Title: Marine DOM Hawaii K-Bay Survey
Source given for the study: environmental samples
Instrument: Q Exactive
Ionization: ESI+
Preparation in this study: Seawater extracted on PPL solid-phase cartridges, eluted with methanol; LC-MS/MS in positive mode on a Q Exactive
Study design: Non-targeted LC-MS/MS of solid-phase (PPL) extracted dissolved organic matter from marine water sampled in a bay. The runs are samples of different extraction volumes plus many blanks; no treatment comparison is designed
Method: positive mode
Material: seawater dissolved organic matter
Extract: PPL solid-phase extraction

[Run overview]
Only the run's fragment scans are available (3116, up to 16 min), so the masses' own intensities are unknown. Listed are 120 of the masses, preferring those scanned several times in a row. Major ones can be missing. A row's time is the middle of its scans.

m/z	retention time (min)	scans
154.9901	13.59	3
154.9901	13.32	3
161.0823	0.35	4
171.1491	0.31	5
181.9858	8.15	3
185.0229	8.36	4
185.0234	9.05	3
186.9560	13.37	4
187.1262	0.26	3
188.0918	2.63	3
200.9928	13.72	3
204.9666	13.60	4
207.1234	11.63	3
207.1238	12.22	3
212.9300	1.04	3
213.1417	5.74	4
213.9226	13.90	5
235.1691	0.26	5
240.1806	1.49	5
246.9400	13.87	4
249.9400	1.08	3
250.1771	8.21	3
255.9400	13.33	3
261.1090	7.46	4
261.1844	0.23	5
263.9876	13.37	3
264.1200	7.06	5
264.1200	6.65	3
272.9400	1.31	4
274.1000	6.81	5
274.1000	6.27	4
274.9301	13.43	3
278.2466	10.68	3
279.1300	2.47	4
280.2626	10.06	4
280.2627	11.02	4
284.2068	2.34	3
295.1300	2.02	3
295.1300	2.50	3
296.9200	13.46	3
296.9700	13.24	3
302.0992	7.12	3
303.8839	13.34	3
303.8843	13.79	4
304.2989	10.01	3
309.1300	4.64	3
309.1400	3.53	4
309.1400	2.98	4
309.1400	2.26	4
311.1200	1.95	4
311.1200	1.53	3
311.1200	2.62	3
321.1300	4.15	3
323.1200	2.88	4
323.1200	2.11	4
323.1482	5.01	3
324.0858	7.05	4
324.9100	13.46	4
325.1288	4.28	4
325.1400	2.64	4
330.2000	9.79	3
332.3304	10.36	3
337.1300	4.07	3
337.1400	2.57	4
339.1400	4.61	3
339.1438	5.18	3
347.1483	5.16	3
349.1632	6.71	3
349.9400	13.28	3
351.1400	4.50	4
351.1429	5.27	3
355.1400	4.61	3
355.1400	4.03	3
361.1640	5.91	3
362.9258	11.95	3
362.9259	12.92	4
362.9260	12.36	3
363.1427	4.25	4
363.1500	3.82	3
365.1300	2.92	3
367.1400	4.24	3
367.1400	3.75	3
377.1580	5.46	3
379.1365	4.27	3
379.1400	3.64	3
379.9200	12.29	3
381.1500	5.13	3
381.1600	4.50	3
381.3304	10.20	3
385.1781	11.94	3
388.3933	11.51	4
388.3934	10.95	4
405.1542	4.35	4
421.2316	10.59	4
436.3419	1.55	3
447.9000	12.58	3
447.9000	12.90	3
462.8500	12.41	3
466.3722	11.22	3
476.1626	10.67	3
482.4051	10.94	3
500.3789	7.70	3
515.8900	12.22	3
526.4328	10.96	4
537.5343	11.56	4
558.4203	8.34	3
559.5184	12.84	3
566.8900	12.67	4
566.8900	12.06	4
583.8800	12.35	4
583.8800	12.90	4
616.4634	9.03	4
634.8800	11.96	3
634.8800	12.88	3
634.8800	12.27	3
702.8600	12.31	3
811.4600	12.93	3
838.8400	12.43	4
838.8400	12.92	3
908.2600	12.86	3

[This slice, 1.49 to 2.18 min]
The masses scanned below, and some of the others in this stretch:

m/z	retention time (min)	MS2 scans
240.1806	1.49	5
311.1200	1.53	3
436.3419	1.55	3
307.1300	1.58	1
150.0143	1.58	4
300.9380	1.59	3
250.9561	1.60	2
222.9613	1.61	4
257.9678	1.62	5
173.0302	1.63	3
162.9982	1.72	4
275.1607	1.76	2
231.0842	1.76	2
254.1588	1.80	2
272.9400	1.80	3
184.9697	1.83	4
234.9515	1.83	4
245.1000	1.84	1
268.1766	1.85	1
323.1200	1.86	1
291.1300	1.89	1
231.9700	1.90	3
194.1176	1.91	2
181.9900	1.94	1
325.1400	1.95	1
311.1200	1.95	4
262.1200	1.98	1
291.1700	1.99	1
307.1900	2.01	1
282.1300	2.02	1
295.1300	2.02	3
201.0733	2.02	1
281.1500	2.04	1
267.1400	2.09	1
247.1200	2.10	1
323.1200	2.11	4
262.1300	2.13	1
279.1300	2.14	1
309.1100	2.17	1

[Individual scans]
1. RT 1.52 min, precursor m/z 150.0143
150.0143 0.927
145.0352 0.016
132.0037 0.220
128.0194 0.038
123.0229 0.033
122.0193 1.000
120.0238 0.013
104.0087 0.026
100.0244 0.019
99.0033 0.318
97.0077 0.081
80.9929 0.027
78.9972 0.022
Losses from the precursor: H2O to 132.0037, CO to 122.0193. No formula scored well. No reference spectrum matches.

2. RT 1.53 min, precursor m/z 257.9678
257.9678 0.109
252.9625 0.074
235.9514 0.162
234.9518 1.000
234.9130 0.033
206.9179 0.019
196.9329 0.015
Reads as inorganic or metal-containing ion. This scan alone may not settle the call.

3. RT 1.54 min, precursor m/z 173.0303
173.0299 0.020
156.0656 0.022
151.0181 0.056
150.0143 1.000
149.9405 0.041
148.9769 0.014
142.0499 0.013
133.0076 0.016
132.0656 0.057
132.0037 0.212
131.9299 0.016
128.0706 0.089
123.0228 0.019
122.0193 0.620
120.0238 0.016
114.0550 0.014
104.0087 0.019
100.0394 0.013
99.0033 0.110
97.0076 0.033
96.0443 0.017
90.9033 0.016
No formula scored well. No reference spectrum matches.

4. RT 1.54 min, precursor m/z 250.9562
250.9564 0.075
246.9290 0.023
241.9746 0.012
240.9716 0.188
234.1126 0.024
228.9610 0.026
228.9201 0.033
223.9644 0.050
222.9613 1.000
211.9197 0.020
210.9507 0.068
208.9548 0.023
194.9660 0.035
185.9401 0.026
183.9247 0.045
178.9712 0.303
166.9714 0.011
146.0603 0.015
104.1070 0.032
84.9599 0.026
Reads as inorganic or metal-containing ion.

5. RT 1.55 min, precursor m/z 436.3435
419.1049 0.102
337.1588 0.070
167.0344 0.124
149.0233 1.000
Ion formula probably C26H46NO4+. This scan alone may not settle the call.
Ranked candidates for C26H42O4 [M+NH4]+:
- Dinonyl phthalate, CCCCCCCCCOC(=O)c1ccccc1C(=O)OCCCCCCCCC: 14%
- 2-octadecoxycarbonylbenzoic acid, CCCCCCCCCCCCCCCCCCOC(=O)c1ccccc1C(=O)O: 5%
- Octyl decyl phthalate, CCCCCCCCCCOC(=O)c1ccccc1C(=O)OCCCCCCCC: 3%
- 2-(16-methylheptadecan-7-yloxycarbonyl)benzoic acid, CCCCCCC(CCCCCCCCC(C)C)OC(=O)c1ccccc1C(=O)O: 3%
- not listed: 75%
Peak formulas, by exact mass:
- 167.0344: C8H7O4+
- 149.0233: C8H5O3+

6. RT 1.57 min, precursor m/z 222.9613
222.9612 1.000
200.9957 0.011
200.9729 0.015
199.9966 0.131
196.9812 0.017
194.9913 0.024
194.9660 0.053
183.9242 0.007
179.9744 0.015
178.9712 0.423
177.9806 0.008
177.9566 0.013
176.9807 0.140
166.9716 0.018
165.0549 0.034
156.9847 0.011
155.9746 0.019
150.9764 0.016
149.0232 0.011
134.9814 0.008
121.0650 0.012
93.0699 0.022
Reads as inorganic or metal-containing ion.

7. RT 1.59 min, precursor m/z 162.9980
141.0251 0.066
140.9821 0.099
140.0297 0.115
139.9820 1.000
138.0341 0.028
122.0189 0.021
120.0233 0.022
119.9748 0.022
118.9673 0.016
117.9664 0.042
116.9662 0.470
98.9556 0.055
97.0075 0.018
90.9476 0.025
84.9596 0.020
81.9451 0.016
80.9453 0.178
Reads as inorganic or metal-containing ion.

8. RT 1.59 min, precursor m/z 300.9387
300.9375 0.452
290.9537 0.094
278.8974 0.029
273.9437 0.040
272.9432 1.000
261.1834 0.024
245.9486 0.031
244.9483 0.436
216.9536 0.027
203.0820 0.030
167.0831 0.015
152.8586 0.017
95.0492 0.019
Reads as inorganic or metal-containing ion.

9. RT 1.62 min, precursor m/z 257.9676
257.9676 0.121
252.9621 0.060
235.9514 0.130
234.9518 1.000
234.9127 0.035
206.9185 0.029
Reads as inorganic or metal-containing ion. This scan alone may not settle the call.

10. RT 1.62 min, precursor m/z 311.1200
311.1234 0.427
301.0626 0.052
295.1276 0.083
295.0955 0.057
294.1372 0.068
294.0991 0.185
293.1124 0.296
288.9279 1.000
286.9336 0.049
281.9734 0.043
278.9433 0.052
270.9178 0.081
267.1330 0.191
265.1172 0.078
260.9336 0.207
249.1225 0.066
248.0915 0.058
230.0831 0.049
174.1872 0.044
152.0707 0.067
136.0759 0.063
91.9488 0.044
Fragments with one fitting formula: 152.0707 C8H10NO2+, 136.0759 C8H10NO+. No formula scored well. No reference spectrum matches.

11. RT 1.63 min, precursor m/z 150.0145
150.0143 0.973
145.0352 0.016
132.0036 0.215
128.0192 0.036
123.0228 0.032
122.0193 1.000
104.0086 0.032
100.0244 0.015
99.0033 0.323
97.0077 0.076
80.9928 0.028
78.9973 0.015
Losses from the precursor: H2O to 132.0036, CO to 122.0193. No formula scored well. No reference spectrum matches.

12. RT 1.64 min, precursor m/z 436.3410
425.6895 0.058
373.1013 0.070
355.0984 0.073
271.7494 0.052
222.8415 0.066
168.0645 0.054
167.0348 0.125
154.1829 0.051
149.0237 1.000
Ion formula probably C26H46NO4+.
Ranked candidates for C26H42O4 [M+NH4]+:
- Dinonyl phthalate, CCCCCCCCCOC(=O)c1ccccc1C(=O)OCCCCCCCCC: 20%
- 2-octadecoxycarbonylbenzoic acid, CCCCCCCCCCCCCCCCCCOC(=O)c1ccccc1C(=O)O: 7%
- Octyl decyl phthalate, CCCCCCCCCCOC(=O)c1ccccc1C(=O)OCCCCCCCC: 4%
- 2-(16-methylheptadecan-7-yloxycarbonyl)benzoic acid, CCCCCCC(CCCCCCCCC(C)C)OC(=O)c1ccccc1C(=O)O: 4%
- 2-(11-methylheptadecoxycarbonyl)benzoic acid, CCCCCCC(C)CCCCCCCCCCOC(=O)c1ccccc1C(=O)O: 3%
- not listed: 62%
Peak formulas, by exact mass:
- 167.0348: C8H7O4+
- 149.0237: C8H5O3+

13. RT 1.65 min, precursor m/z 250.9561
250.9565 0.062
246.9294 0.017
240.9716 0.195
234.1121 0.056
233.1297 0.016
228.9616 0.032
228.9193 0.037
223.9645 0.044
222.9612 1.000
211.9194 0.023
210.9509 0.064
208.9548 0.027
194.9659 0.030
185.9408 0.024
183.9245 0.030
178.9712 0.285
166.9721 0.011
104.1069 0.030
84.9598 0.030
Reads as inorganic or metal-containing ion.

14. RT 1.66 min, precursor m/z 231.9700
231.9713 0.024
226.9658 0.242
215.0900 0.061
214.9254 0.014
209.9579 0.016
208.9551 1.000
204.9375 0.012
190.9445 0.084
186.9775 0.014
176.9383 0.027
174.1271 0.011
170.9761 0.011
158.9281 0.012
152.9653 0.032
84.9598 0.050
Reads as inorganic or metal-containing ion.

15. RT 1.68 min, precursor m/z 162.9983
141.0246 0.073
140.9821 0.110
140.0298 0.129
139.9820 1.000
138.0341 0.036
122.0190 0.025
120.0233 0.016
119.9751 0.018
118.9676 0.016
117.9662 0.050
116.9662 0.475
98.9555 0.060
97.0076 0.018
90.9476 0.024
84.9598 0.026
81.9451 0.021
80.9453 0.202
Reads as inorganic or metal-containing ion.

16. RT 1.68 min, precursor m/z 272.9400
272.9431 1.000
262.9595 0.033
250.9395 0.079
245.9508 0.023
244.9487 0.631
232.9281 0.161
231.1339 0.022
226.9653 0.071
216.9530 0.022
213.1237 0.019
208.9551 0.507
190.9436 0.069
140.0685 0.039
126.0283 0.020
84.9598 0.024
Reads as inorganic or metal-containing ion.

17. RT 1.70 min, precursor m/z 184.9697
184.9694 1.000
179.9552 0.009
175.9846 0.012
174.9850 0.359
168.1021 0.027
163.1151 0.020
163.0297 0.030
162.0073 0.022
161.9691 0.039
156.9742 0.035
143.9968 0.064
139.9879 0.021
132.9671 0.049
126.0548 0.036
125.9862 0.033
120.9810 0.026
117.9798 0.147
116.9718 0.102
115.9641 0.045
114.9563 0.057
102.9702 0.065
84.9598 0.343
Reads as inorganic or metal-containing ion.

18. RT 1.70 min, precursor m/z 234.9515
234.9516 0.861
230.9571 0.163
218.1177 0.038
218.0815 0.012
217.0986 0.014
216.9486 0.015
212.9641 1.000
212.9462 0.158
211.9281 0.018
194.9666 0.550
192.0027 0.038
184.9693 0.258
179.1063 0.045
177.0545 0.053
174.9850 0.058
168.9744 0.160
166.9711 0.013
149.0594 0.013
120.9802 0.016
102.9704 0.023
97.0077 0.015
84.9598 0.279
Reads as inorganic or metal-containing ion.

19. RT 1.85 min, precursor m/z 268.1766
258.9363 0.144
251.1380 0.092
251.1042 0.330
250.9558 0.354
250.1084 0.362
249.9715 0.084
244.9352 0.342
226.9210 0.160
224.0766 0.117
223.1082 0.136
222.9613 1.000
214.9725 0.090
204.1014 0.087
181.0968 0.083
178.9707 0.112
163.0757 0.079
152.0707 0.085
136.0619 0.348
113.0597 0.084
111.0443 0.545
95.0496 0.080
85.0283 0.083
No formula scored well. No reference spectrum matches.

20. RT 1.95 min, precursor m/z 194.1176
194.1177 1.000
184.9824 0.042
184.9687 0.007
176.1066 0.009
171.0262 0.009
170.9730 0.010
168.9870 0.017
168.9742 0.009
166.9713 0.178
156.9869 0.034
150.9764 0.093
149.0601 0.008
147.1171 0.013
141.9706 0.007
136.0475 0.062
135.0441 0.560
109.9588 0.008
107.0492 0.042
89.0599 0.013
The ion is C11H16NO2+.
Peak formulas, by exact mass:
- 194.1177: precursor
- 135.0441: C8H7O2+ (C3H9N lost)
- 107.0492: C7H7O+ (C4H9NO lost)

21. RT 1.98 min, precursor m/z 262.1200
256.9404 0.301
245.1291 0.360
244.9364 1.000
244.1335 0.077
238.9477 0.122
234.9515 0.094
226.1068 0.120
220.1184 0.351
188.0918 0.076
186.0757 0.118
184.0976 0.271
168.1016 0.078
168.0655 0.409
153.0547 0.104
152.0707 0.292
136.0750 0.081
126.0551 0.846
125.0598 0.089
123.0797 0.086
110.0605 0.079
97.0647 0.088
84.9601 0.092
Fragments with one fitting formula: 153.0547 C8H9O3+, 152.0707 C8H10NO2+, 126.0551 C6H8NO2+, 125.0598 C7H9O2+, 110.0605 C6H8NO+. No formula scored well. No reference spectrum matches.

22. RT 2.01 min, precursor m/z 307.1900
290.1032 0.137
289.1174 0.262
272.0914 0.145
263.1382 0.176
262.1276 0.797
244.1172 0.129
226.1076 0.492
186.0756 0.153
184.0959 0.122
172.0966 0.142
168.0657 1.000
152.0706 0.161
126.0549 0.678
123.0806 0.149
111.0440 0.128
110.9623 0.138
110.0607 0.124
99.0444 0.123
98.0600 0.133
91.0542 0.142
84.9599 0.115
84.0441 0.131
Ion formula probably C18H27O4+. The call may need more than this one scan.

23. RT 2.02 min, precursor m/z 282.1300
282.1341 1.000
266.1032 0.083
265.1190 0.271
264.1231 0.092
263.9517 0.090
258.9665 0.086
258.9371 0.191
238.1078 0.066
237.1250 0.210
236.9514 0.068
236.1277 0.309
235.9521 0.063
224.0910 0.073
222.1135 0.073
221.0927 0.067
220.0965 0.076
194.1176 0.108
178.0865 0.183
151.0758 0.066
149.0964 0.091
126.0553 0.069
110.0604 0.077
Fragments with one fitting formula: 126.0553 C6H8NO2+, 110.0604 C6H8NO+. No formula scored well. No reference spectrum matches.

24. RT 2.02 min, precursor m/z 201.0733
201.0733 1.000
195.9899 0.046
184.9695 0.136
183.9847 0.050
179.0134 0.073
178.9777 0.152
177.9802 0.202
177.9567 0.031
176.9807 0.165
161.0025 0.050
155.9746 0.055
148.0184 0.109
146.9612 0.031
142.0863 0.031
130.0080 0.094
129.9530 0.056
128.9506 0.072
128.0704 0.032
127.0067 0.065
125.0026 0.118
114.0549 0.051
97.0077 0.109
Ion formula probably C7H14NaO5+. The call may need more than this one scan.

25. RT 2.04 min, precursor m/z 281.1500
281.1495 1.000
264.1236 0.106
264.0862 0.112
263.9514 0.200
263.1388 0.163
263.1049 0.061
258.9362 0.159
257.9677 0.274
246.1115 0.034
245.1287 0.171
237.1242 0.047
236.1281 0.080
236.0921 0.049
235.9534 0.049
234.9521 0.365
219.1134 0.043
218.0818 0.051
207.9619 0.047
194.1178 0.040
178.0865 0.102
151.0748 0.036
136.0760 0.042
Ion formula probably C14H21N2O4+. This scan alone may not settle the call.

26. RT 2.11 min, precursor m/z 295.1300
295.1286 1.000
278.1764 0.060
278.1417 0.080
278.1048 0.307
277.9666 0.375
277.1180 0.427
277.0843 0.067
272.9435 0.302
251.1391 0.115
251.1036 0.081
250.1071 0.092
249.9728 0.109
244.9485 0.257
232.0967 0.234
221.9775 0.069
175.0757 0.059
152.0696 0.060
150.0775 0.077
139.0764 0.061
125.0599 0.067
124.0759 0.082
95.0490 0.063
Ion formula probably C14H19N2O5+. This scan alone may not settle the call.

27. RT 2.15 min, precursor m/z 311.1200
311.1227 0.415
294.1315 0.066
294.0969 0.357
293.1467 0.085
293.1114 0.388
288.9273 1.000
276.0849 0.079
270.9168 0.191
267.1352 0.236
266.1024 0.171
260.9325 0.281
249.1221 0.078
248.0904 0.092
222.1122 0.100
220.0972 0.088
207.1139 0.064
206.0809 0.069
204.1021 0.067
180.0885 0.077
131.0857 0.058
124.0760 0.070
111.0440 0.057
Fragments with one fitting formula: 131.0857 C10H11+, 124.0760 C7H10NO+. No formula scored well. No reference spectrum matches.

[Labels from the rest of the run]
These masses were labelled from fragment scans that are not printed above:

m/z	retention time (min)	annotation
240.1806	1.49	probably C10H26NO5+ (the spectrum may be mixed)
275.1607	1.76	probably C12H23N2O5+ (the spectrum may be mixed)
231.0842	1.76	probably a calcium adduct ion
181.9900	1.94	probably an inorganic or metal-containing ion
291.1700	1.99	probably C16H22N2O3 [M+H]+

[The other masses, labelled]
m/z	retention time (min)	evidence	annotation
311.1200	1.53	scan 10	not assigned
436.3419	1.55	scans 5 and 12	tentatively C26H46NO4+
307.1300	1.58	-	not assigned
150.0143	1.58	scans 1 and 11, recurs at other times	not assigned (perhaps background, or a peak's tail)
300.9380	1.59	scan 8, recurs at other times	probably an inorganic or metal-containing ion (perhaps background, or a peak's tail)
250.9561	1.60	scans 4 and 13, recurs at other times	probably an inorganic or metal-containing ion (perhaps background, or a peak's tail)
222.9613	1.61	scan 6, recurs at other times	probably an inorganic or metal-containing ion (perhaps background, or a peak's tail)
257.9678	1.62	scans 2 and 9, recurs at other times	probably an inorganic or metal-containing ion (perhaps background, or a peak's tail)
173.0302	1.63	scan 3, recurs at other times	not assigned (perhaps background, or a peak's tail)
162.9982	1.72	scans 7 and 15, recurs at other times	probably an inorganic or metal-containing ion (perhaps background, or a peak's tail)
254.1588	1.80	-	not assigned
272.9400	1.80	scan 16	probably an inorganic or metal-containing ion
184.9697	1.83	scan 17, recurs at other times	probably an inorganic or metal-containing ion (perhaps background, or a peak's tail)
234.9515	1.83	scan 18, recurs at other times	probably an inorganic or metal-containing ion (perhaps background, or a peak's tail)
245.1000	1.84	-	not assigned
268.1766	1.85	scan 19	not assigned
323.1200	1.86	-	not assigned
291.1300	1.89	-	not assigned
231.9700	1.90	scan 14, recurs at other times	probably an inorganic or metal-containing ion (perhaps background, or a peak's tail)
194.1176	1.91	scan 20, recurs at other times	C11H16NO2+ (perhaps background, or a peak's tail)
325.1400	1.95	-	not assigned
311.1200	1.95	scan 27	not assigned
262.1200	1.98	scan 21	not assigned
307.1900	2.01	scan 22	tentatively C18H27O4+
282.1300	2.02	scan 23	not assigned
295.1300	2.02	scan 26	tentatively C14H19N2O5+
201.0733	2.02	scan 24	tentatively C7H14NaO5+
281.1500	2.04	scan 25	tentatively C14H21N2O4+
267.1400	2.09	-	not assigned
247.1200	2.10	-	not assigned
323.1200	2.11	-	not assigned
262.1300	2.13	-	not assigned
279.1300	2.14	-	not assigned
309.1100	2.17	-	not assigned